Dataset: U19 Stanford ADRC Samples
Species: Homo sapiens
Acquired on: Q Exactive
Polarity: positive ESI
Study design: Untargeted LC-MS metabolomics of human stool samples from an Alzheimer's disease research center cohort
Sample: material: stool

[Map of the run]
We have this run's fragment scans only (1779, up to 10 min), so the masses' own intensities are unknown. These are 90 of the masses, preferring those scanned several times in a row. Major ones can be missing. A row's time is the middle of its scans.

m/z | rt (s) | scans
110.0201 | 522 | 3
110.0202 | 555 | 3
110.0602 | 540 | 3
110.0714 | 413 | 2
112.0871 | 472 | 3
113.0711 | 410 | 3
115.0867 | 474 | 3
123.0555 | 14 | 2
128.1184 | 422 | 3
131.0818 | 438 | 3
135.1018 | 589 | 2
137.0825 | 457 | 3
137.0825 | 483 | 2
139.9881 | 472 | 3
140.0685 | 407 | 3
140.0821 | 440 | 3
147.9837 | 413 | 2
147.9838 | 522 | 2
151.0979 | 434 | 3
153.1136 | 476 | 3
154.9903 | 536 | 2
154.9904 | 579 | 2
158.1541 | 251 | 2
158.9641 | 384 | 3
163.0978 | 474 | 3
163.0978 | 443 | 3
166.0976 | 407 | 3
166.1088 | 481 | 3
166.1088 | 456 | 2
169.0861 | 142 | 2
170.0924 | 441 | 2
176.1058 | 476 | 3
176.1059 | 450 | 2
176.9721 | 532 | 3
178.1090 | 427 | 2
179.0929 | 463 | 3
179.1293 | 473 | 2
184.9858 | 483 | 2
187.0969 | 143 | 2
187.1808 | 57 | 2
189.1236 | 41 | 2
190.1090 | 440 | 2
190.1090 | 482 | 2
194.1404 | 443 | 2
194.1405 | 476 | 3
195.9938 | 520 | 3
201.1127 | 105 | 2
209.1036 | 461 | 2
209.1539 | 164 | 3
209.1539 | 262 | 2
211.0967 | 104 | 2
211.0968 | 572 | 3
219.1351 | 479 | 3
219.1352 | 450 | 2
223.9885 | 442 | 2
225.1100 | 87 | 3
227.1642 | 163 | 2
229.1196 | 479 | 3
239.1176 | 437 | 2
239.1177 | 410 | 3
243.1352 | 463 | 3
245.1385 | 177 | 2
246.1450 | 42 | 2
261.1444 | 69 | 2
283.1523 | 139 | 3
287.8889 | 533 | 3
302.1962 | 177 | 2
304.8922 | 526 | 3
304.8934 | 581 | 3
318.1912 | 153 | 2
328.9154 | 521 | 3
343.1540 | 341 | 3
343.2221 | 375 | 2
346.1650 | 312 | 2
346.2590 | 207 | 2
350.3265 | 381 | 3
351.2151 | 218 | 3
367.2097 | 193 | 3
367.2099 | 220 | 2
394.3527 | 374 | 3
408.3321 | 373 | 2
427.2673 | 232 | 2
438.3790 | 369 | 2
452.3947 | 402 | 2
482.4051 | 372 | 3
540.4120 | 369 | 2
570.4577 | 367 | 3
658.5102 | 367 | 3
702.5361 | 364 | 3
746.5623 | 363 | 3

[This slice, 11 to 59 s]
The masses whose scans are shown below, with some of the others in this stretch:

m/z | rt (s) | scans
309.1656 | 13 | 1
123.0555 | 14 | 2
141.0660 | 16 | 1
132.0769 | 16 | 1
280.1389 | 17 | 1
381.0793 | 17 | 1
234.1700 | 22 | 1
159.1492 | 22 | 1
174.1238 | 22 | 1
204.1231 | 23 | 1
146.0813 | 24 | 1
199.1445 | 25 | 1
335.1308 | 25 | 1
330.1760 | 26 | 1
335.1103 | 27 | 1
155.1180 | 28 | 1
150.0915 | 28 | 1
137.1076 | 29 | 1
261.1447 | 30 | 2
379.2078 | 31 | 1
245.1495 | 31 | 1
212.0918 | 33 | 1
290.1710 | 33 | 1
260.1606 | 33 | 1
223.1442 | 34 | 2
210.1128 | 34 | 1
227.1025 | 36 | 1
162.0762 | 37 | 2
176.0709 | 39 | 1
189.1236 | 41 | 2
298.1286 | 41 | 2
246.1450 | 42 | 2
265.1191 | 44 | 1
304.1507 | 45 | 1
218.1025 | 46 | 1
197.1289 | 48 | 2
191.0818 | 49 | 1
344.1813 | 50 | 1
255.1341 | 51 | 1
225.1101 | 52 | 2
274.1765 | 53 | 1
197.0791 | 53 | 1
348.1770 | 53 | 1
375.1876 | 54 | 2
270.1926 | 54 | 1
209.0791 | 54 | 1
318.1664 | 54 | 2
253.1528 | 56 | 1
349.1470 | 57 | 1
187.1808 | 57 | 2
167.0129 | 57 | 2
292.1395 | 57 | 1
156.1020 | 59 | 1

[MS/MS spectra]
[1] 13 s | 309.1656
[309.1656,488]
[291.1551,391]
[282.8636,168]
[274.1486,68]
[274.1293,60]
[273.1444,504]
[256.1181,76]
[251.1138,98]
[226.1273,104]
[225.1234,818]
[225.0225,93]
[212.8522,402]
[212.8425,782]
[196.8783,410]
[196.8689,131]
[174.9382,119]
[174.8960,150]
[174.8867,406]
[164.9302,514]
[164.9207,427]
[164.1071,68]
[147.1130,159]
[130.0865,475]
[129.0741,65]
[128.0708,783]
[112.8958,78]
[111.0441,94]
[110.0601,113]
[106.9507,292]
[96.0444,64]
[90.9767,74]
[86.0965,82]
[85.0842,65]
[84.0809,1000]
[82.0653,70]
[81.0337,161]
Ion C12H25N2O7+, likely [M+H]+ of C12H24N2O7; structure open.
Peak formulas, by exact mass:
309.1656 C12H25N2O7+ (precursor)
291.1551 C12H23N2O6+ (loss of H2O)
274.1293 C12H20NO6+ (loss of H2O + NH3)
273.1444 C12H21N2O5+ (loss of 2 H2O)
256.1181 C12H18NO5+ (loss of 2 H2O + NH3)
251.1138 C10H19O7+ (loss of C2H6N2)
225.1234 C11H17N2O3+
164.1071 C10H14NO+
147.1130 C6H15N2O2+
130.0865 C6H12NO2+
128.0708 C6H10NO2+
111.0441 C6H7O2+
110.0601 C6H8NO+
96.0444 C5H6NO+
86.0965 C5H12N+
84.0809 C5H10N+
82.0653 C5H8N+
81.0337 C5H5O+
Possible structures for C12H24N2O7 [M+H]+ (probability):
0.13 fructosyl-lysine, NC(CCCCNCC(=O)C(O)C(O)C(O)CO)C(=O)O
0.87 none of these

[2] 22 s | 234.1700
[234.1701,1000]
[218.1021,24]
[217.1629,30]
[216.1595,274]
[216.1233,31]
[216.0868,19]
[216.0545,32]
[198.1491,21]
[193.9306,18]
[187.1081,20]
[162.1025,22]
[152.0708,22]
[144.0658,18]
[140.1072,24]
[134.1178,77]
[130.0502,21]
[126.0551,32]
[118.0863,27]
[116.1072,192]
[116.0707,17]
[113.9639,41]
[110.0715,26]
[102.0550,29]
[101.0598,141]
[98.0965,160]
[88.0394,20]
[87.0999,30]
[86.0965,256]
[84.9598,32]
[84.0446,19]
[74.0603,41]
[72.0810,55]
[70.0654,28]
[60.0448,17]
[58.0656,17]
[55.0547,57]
Ion C11H24NO4+, likely [M+H]+ of C11H23NO4; structure open.
Peak formulas, by exact mass:
234.1701 C11H24NO4+ (precursor)
216.1595 C11H22NO3+ (loss of H2O)
198.1491 C11H20NO2+ (loss of 2 H2O)
140.1072 C8H14NO+
134.1178 C6H16NO2+
126.0551 C6H8NO2+
118.0863 C5H12NO2+
116.1072 C6H14NO+
116.0707 C5H10NO2+
102.0550 C4H8NO2+
101.0598 C5H9O2+
98.0965 C6H12N+
88.0394 C3H6NO2+
86.0965 C5H12N+
84.0446 C4H6NO+
74.0603 C3H8NO+
72.0810 C4H10N+
70.0654 C4H8N+
60.0448 C2H6NO+
58.0656 C3H8N+
55.0547 C4H7+

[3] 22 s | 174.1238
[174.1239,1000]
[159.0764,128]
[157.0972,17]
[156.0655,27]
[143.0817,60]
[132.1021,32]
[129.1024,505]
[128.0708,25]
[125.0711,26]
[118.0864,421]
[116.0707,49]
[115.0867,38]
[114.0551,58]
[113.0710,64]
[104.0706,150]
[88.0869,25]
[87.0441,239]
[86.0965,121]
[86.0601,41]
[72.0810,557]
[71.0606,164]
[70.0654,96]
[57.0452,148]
Ion C7H16N3O2+, likely [M+H]+ of C7H15N3O2; structure open. Class: Carboxylic acids and derivatives.
Peak formulas, by exact mass:
174.1239 C7H16N3O2+ (precursor)
143.0817 C6H11N2O2+ (loss of CH5N)
132.1021 C6H14NO2+ (loss of CH2N2)
129.1024 C6H13N2O+ (loss of CH3NO)
128.0708 C6H10NO2+ (loss of CH6N2)
125.0711 C6H9N2O+
118.0864 C5H12NO2+ (loss of C2H4N2)
116.0707 C5H10NO2+ (loss of C2H6N2)
115.0867 C5H11N2O+ (loss of C2H5NO)
114.0551 C5H8NO2+ (loss of C2H8N2)
113.0710 C5H9N2O+ (loss of C2H7NO)
104.0706 C4H10NO2+ (loss of C3H6N2)
88.0869 C3H10N3+ (loss of C4H6O2)
87.0441 C4H7O2+ (loss of C3H9N3)
86.0965 C5H12N+ (loss of C2H4N2O2)
86.0601 C4H8NO+ (loss of C3H8N2O)
72.0810 C4H10N+
71.0606 C3H7N2+
70.0654 C4H8N+
57.0452 C2H5N2+
Possible structures for C7H15N3O2 [M+H]+ (probability):
0.05 CN=C(N)NC(C(=O)O)C(C)C (in silico)
0.04 CN=C(NC)NCCCC(=O)O (in silico)
0.04 NIO, CC(=N)NCCCC(N)C(=O)O
0.87 none of these

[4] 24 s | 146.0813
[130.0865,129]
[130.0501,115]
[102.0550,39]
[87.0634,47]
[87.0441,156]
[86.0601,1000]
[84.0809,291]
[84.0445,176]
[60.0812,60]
Level 3: C6H11NO3 | [M+H]+ | 4-acetamidobutanoate or isomer | CC(=O)NCCCC(=O)O.
Peak formulas, by exact mass:
87.0441 C4H7O2+ (loss of C2H5NO)
86.0601 C4H8NO+ (loss of C2H4O2)
84.0809 C5H10N+ (loss of CH2O3)

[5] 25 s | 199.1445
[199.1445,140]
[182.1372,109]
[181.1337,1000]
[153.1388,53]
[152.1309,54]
Ion formula probably C10H19N2O2+.
Peak formulas, by exact mass:
199.1445 C10H19N2O2+ (precursor)
181.1337 C10H17N2O+ (loss of H2O)
153.1388 C9H17N2+ (loss of CH2O2)

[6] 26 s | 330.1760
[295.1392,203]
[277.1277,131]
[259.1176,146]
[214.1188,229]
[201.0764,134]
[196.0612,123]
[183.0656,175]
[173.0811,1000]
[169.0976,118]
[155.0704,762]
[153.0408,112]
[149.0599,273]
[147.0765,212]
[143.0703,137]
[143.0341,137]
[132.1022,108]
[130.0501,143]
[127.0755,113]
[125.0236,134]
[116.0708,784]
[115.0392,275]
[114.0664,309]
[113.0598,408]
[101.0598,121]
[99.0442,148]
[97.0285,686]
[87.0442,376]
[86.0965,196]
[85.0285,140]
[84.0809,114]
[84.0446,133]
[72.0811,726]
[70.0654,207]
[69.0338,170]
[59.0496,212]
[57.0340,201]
Ion formula C12H28NO9+; adduct and structure open.
Peak formulas, by exact mass:
295.1392 C12H23O8+ (loss of H2O + NH3)
277.1277 C12H21O7+ (loss of 2 H2O + NH3)
259.1176 C12H19O6+
201.0764 C9H13O5+
183.0656 C9H11O4+
173.0811 C8H13O4+
155.0704 C8H11O3+
149.0599 C9H9O2+
143.0703 C7H11O3+
143.0341 C6H7O4+
127.0755 C7H11O2+
125.0236 C6H5O3+
115.0392 C5H7O3+
113.0598 C6H9O2+
101.0598 C5H9O2+
99.0442 C5H7O2+
97.0285 C5H5O2+
87.0442 C4H7O2+
85.0285 C4H5O2+
69.0338 C4H5O+
59.0496 C3H7O+
57.0340 C3H5O+

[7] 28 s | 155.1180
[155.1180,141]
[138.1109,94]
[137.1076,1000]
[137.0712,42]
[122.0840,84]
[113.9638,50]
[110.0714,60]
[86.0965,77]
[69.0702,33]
Ion formula C8H15N2O+; adduct and structure open.
Peak formulas, by exact mass:
155.1180 C8H15N2O+ (precursor)
137.1076 C8H13N2+ (loss of H2O)
86.0965 C5H12N+ (loss of C3H3NO)

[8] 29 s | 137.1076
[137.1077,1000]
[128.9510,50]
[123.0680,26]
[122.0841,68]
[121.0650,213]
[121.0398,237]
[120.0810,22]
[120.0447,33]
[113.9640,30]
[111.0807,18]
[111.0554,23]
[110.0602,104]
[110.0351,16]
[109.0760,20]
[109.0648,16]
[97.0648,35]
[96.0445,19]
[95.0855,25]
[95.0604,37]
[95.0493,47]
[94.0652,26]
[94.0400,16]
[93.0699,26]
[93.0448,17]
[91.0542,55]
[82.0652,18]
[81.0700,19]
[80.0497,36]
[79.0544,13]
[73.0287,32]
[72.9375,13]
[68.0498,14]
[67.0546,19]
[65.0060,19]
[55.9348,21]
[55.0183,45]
Ion formula probably C8H13N2+. Another ion of the same compound would help confirm this.

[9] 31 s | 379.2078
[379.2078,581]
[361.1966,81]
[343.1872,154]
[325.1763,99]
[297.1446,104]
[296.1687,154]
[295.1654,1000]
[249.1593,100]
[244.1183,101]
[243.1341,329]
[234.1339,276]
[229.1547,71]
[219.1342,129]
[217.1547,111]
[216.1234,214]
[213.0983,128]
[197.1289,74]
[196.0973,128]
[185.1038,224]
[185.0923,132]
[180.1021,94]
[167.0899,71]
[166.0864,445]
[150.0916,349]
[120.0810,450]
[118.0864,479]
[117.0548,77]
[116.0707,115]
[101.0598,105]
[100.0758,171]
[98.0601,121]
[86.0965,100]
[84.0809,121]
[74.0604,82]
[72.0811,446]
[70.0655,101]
Ion C16H31N2O8+, likely [M+H]+ of C16H30N2O8; structure open.
Peak formulas, by exact mass:
379.2078 C16H31N2O8+ (precursor)
361.1966 C16H29N2O7+ (loss of H2O)
343.1872 C16H27N2O6+ (loss of 2 H2O)
325.1763 C16H25N2O5+ (loss of 3 H2O)
297.1446 C14H21N2O5+
295.1654 C15H23N2O4+
249.1593 C14H21N2O2+
244.1183 C11H18NO5+
243.1341 C11H19N2O4+
234.1339 C10H20NO5+
229.1547 C11H21N2O3+
219.1342 C9H19N2O4+
217.1547 C10H21N2O3+
216.1234 C10H18NO4+
197.1289 C10H17N2O2+
196.0973 C10H14NO3+
185.0923 C8H13N2O3+
180.1021 C10H14NO2+
166.0864 C9H12NO2+
150.0916 C9H12NO+
120.0810 C8H10N+
118.0864 C5H12NO2+
117.0548 C5H9O3+
116.0707 C5H10NO2+
101.0598 C5H9O2+
100.0758 C5H10NO+
98.0601 C5H8NO+
86.0965 C5H12N+
84.0809 C5H10N+
74.0604 C3H8NO+
72.0811 C4H10N+
70.0655 C4H8N+
Possible structures for C16H30N2O8 [M+H]+ (probability):
0.14 CC(C)C(NC(=O)C(NCC(=O)C(O)C(O)C(O)CO)C(C)C)C(=O)O (in silico)
0.86 none of these

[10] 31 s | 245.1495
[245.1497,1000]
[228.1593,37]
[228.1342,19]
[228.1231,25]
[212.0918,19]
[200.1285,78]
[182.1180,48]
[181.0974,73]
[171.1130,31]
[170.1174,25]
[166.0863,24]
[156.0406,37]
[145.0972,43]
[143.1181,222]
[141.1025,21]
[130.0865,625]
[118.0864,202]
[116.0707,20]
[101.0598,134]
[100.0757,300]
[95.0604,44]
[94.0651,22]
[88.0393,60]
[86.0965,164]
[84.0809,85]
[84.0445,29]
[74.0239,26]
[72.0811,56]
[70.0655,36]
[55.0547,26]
Ion C11H21N2O4+, likely [M+H]+ of C11H20N2O4; structure open. Class: Carboxylic acids and derivatives.
Peak formulas, by exact mass:
245.1497 C11H21N2O4+ (precursor)
200.1285 C10H18NO3+ (loss of CH3NO)
182.1180 C10H16NO2+ (loss of CH5NO2)
181.0974 C9H13N2O2+
171.1130 C8H15N2O2+ (loss of C3H6O2)
170.1174 C9H16NO2+ (loss of C2H5NO2)
145.0972 C6H13N2O2+
143.1181 C7H15N2O+
130.0865 C6H12NO2+
118.0864 C5H12NO2+
101.0598 C5H9O2+
100.0757 C5H10NO+
95.0604 C5H7N2+
88.0393 C3H6NO2+
86.0965 C5H12N+
84.0809 C5H10N+
84.0445 C4H6NO+
74.0239 C2H4NO2+
72.0811 C4H10N+
70.0655 C4H8N+
55.0547 C4H7+

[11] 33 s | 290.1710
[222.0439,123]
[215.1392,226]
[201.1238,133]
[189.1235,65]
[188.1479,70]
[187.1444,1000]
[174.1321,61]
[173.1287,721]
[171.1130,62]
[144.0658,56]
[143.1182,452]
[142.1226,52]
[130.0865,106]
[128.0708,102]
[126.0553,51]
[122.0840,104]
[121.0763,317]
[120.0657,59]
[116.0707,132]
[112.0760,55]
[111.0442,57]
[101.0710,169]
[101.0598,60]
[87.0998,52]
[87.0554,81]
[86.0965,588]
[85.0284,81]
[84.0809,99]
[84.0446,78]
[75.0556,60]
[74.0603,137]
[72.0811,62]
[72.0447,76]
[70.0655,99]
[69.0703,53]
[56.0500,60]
Ion C12H24N3O5+, likely [M+H]+ of C12H23N3O5; structure open.
Peak formulas, by exact mass:
215.1392 C10H19N2O3+ (loss of C2H5NO2)
201.1238 C9H17N2O3+ (loss of C3H7NO2)
189.1235 C8H17N2O3+
187.1444 C9H19N2O2+
173.1287 C8H17N2O2+
171.1130 C8H15N2O2+
144.0658 C6H10NO3+
143.1182 C7H15N2O+
142.1226 C8H16NO+
130.0865 C6H12NO2+
128.0708 C6H10NO2+
126.0553 C6H8NO2+
122.0840 C7H10N2+•
121.0763 C7H9N2+
120.0657 C4H10NO3+
116.0707 C5H10NO2+
112.0760 C6H10NO+
111.0442 C6H7O2+
101.0710 C4H9N2O+
101.0598 C5H9O2+
87.0554 C3H7N2O+
86.0965 C5H12N+
85.0284 C4H5O2+
84.0809 C5H10N+
84.0446 C4H6NO+
75.0556 C2H7N2O+
74.0603 C3H8NO+
72.0811 C4H10N+
72.0447 C3H6NO+
70.0655 C4H8N+
69.0703 C5H9+
56.0500 C3H6N+
Possible structures for C12H23N3O5 [M+H]+ (probability):
0.08 Gly-Leu-Thr, CC(C)CC(NC(=O)CN)C(=O)NC(C(=O)O)C(C)O
0.04 Gly-Ile-Thr, CCC(C)C(NC(=O)CN)C(=O)NC(C(=O)O)C(C)O
0.88 none of these

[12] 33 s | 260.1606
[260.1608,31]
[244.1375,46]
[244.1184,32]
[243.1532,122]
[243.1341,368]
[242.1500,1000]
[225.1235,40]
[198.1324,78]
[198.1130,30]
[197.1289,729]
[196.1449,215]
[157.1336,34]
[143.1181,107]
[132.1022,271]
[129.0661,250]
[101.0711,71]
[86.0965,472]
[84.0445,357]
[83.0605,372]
Ion C11H22N3O4+, likely [M+H]+ of C11H21N3O4; structure open. Class: Carboxylic acids and derivatives.
Peak formulas, by exact mass:
260.1608 C11H22N3O4+ (precursor)
243.1341 C11H19N2O4+ (loss of NH3)
242.1500 C11H20N3O3+ (loss of H2O)
197.1289 C10H17N2O2+ (loss of CH5NO2)
196.1449 C10H18N3O+ (loss of CH2O2 + H2O)
143.1181 C7H15N2O+
132.1022 C6H14NO2+
129.0661 C5H9N2O2+
101.0711 C4H9N2O+
86.0965 C5H12N+
84.0445 C4H6NO+
83.0605 C4H7N2+
Possible structures for C11H21N3O4 [M+H]+ (probability):
0.10 Gln-Ile, CCC(C)C(NC(=O)C(N)CCC(N)=O)C(=O)O
0.06 Gln-Leu, CC(C)CC(NC(=O)C(N)CCC(N)=O)C(=O)O
0.84 none of these

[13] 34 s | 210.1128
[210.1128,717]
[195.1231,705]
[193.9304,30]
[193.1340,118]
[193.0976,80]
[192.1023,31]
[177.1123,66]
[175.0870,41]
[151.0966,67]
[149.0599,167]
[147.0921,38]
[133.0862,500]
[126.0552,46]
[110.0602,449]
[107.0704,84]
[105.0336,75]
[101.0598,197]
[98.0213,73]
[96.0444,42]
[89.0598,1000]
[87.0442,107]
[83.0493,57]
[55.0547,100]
Ion formula C11H16NO3+; adduct and structure open.
Peak formulas, by exact mass:
210.1128 C11H16NO3+ (precursor)
149.0599 C9H9O2+ (loss of C2H7NO)
126.0552 C6H8NO2+ (loss of C5H8O)
110.0602 C6H8NO+
107.0704 C4H11O3+
105.0336 C7H5O+
101.0598 C5H9O2+
96.0444 C5H6NO+
87.0442 C4H7O2+
83.0493 C5H7O+
55.0547 C4H7+

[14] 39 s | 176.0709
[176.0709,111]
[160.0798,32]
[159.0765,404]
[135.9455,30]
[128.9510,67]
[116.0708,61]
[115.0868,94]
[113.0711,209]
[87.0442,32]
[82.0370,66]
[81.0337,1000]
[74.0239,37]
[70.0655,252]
Ion formula C10H10NO2+; adduct and structure open.
Peak formulas, by exact mass:
176.0709 C10H10NO2+ (precursor)
81.0337 C5H5O+ (loss of C5H5NO)

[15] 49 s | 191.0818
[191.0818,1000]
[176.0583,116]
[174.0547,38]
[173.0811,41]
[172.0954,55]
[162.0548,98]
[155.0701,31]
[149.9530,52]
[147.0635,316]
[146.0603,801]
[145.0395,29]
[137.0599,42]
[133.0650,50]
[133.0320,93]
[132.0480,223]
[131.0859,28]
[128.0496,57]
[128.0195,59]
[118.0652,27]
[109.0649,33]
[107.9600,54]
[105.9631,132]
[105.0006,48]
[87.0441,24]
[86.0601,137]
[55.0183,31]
Ion C10H11N2O2+, likely [M+H]+ of C10H10N2O2; structure open. Class: Indoles and derivatives.
Peak formulas, by exact mass:
191.0818 C10H11N2O2+ (precursor)
176.0583 C9H8N2O2+•
174.0547 C10H8NO2+ (loss of NH3)
162.0548 C9H8NO2+ (loss of CH3N)
146.0603 C9H8NO+ (loss of CH3NO)
137.0599 C8H9O2+ (loss of C2H2N2)
133.0650 C9H9O+ (loss of CH2N2O)
128.0496 C9H6N+ (loss of CH5NO2)
109.0649 C7H9O+ (loss of C3H2N2O)
86.0601 C4H8NO+
Possible structures for C10H10N2O2 [M+H]+ (probability):
0.38 2-(2-hydroxy-3H-indol-3-yl)acetamide, NC(=O)CC1C(O)=Nc2ccccc21
0.04 2-hydroxy-3,4-dihydroquinoline-4-carboxamide, NC(=O)C1CC(O)=Nc2ccccc21
0.58 none of these

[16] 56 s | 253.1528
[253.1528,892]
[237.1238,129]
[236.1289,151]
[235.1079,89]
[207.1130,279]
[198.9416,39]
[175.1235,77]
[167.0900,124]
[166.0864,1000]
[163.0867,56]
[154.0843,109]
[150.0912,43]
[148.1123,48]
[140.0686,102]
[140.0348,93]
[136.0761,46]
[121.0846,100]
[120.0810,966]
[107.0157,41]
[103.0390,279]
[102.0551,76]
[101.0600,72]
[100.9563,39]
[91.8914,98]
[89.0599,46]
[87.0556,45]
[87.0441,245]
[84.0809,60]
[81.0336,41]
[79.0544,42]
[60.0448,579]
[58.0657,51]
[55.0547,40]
Ion C11H22N2NaO3+, likely [M+Na]+ of C11H22N2O3; structure open. Class: Carboxylic acids and derivatives.
Peak formulas, by exact mass:
253.1528 C11H22N2NaO3+ (precursor)
175.1235 C11H15N2+
166.0864 C9H12NO2+
154.0843 C6H13NNaO2+ (loss of C5H9NO)
150.0912 C9H12NO+
148.1123 C10H14N+
140.0686 C5H11NNaO2+
136.0761 C8H10NO+
120.0810 C8H10N+
103.0390 C4H7O3+
102.0551 C4H8NO2+
101.0600 C5H9O2+
87.0556 C3H7N2O+
87.0441 C4H7O2+
84.0809 C5H10N+
81.0336 C5H5O+
79.0544 C6H7+
60.0448 C2H6NO+
58.0657 C3H8N+
55.0547 C4H7+
Possible structures for C11H22N2O3 [M+Na]+ (probability):
0.05 ValylIsoleucine, CCC(C)C(NC(=O)C(N)C(C)C)C(=O)O
0.04 Valylleucine, CC(C)CC(NC(=O)C(N)C(C)C)C(=O)O
0.03 H-Ile-Val-OH, CCC(C)C(N)C(=O)NC(C(=O)O)C(C)C
0.03 Leucylvaline, CC(C)CC(N)C(=O)NC(C(=O)O)C(C)C
0.85 none of these

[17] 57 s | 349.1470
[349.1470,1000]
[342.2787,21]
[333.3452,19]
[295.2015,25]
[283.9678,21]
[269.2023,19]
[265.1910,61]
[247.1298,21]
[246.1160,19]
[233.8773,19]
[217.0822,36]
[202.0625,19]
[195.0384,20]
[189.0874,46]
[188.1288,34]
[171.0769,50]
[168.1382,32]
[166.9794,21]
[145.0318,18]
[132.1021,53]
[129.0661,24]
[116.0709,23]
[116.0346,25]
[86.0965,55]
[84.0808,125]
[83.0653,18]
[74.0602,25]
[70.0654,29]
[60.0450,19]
Small ions: 171.0769 C7H11N2O3+, 168.1382 C10H18NO+, 132.1021 C6H14NO2+, 129.0661 C5H9N2O2+, 116.0709 C5H10NO2+, 116.0346 C4H6NO3+, 86.0965 C5H12N+, 84.0808 C5H10N+, 74.0602 C3H8NO+, 70.0654 C4H8N+, 60.0450 C2H6NO+. Commonly read as 86.0965 (leucine or isoleucine immonium), 84.0808 (lysine or pipecolate immonium), 70.0654 (proline immonium), though other structures fit.

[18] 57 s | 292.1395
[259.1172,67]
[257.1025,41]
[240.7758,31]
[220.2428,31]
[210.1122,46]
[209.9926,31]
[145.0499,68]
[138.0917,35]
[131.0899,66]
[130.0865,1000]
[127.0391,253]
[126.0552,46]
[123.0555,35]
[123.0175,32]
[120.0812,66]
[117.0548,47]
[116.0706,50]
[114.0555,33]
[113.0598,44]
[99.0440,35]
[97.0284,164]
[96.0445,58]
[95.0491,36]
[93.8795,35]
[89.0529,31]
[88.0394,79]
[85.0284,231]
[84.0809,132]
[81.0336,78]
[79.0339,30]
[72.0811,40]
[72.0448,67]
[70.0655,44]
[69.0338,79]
Ion formula C12H22NO7+; adduct and structure open.
Peak formulas, by exact mass:
257.1025 C12H17O6+ (loss of H2O + NH3)
210.1122 C11H16NO3+
145.0499 C6H9O4+
130.0865 C6H12NO2+
127.0391 C6H7O3+
126.0552 C6H8NO2+
120.0812 C8H10N+
117.0548 C5H9O3+
116.0706 C5H10NO2+
113.0598 C6H9O2+
97.0284 C5H5O2+
96.0445 C5H6NO+
88.0394 C3H6NO2+
85.0284 C4H5O2+
84.0809 C5H10N+
81.0336 C5H5O+
72.0448 C3H6NO+
70.0655 C4H8N+
69.0338 C4H5O+

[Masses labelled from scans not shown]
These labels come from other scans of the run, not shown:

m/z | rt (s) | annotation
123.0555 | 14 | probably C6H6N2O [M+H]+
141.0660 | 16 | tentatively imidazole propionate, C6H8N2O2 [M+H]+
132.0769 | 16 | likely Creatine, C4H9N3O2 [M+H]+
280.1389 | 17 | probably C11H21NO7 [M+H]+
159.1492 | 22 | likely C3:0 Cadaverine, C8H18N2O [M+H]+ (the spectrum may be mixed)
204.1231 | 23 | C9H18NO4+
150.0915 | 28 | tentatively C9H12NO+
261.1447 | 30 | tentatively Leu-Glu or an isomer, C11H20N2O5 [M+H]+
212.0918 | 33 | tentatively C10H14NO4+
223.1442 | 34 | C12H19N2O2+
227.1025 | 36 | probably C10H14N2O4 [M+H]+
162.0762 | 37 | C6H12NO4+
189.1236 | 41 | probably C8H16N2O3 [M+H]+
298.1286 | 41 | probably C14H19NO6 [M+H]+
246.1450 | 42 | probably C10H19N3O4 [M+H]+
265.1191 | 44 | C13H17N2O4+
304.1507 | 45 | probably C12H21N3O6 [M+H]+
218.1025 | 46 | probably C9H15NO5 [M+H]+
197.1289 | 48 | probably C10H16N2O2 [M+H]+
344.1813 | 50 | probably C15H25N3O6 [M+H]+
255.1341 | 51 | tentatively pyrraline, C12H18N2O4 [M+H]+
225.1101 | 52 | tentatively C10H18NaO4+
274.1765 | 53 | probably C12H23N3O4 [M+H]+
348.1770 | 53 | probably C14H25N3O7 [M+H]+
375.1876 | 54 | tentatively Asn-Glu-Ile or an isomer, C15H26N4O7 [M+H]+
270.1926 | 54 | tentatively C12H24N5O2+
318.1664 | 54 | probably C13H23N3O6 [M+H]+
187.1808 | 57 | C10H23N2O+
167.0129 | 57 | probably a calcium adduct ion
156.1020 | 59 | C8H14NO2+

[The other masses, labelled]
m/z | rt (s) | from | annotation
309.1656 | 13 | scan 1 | probably C12H24N2O7 [M+H]+
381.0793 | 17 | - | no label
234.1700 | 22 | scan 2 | probably C11H23NO4 [M+H]+
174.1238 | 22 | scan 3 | probably C7H15N3O2 [M+H]+
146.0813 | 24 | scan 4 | tentatively 4-acetamidobutanoate or an isomer, C6H11NO3 [M+H]+
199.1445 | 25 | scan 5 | tentatively C10H19N2O2+
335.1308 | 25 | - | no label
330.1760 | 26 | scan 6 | C12H28NO9+
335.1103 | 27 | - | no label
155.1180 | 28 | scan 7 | C8H15N2O+
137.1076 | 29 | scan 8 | tentatively C8H13N2+
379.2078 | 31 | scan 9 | probably C16H30N2O8 [M+H]+
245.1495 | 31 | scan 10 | probably C11H20N2O4 [M+H]+
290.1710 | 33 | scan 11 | probably C12H23N3O5 [M+H]+
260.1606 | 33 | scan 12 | probably C11H21N3O4 [M+H]+
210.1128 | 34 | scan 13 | C11H16NO3+
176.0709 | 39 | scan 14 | C10H10NO2+
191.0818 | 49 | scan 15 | probably C10H10N2O2 [M+H]+
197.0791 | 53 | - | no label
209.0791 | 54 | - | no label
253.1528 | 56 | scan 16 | probably C11H22N2O3 [M+Na]+
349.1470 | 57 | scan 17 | no label
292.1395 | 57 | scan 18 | C12H22NO7+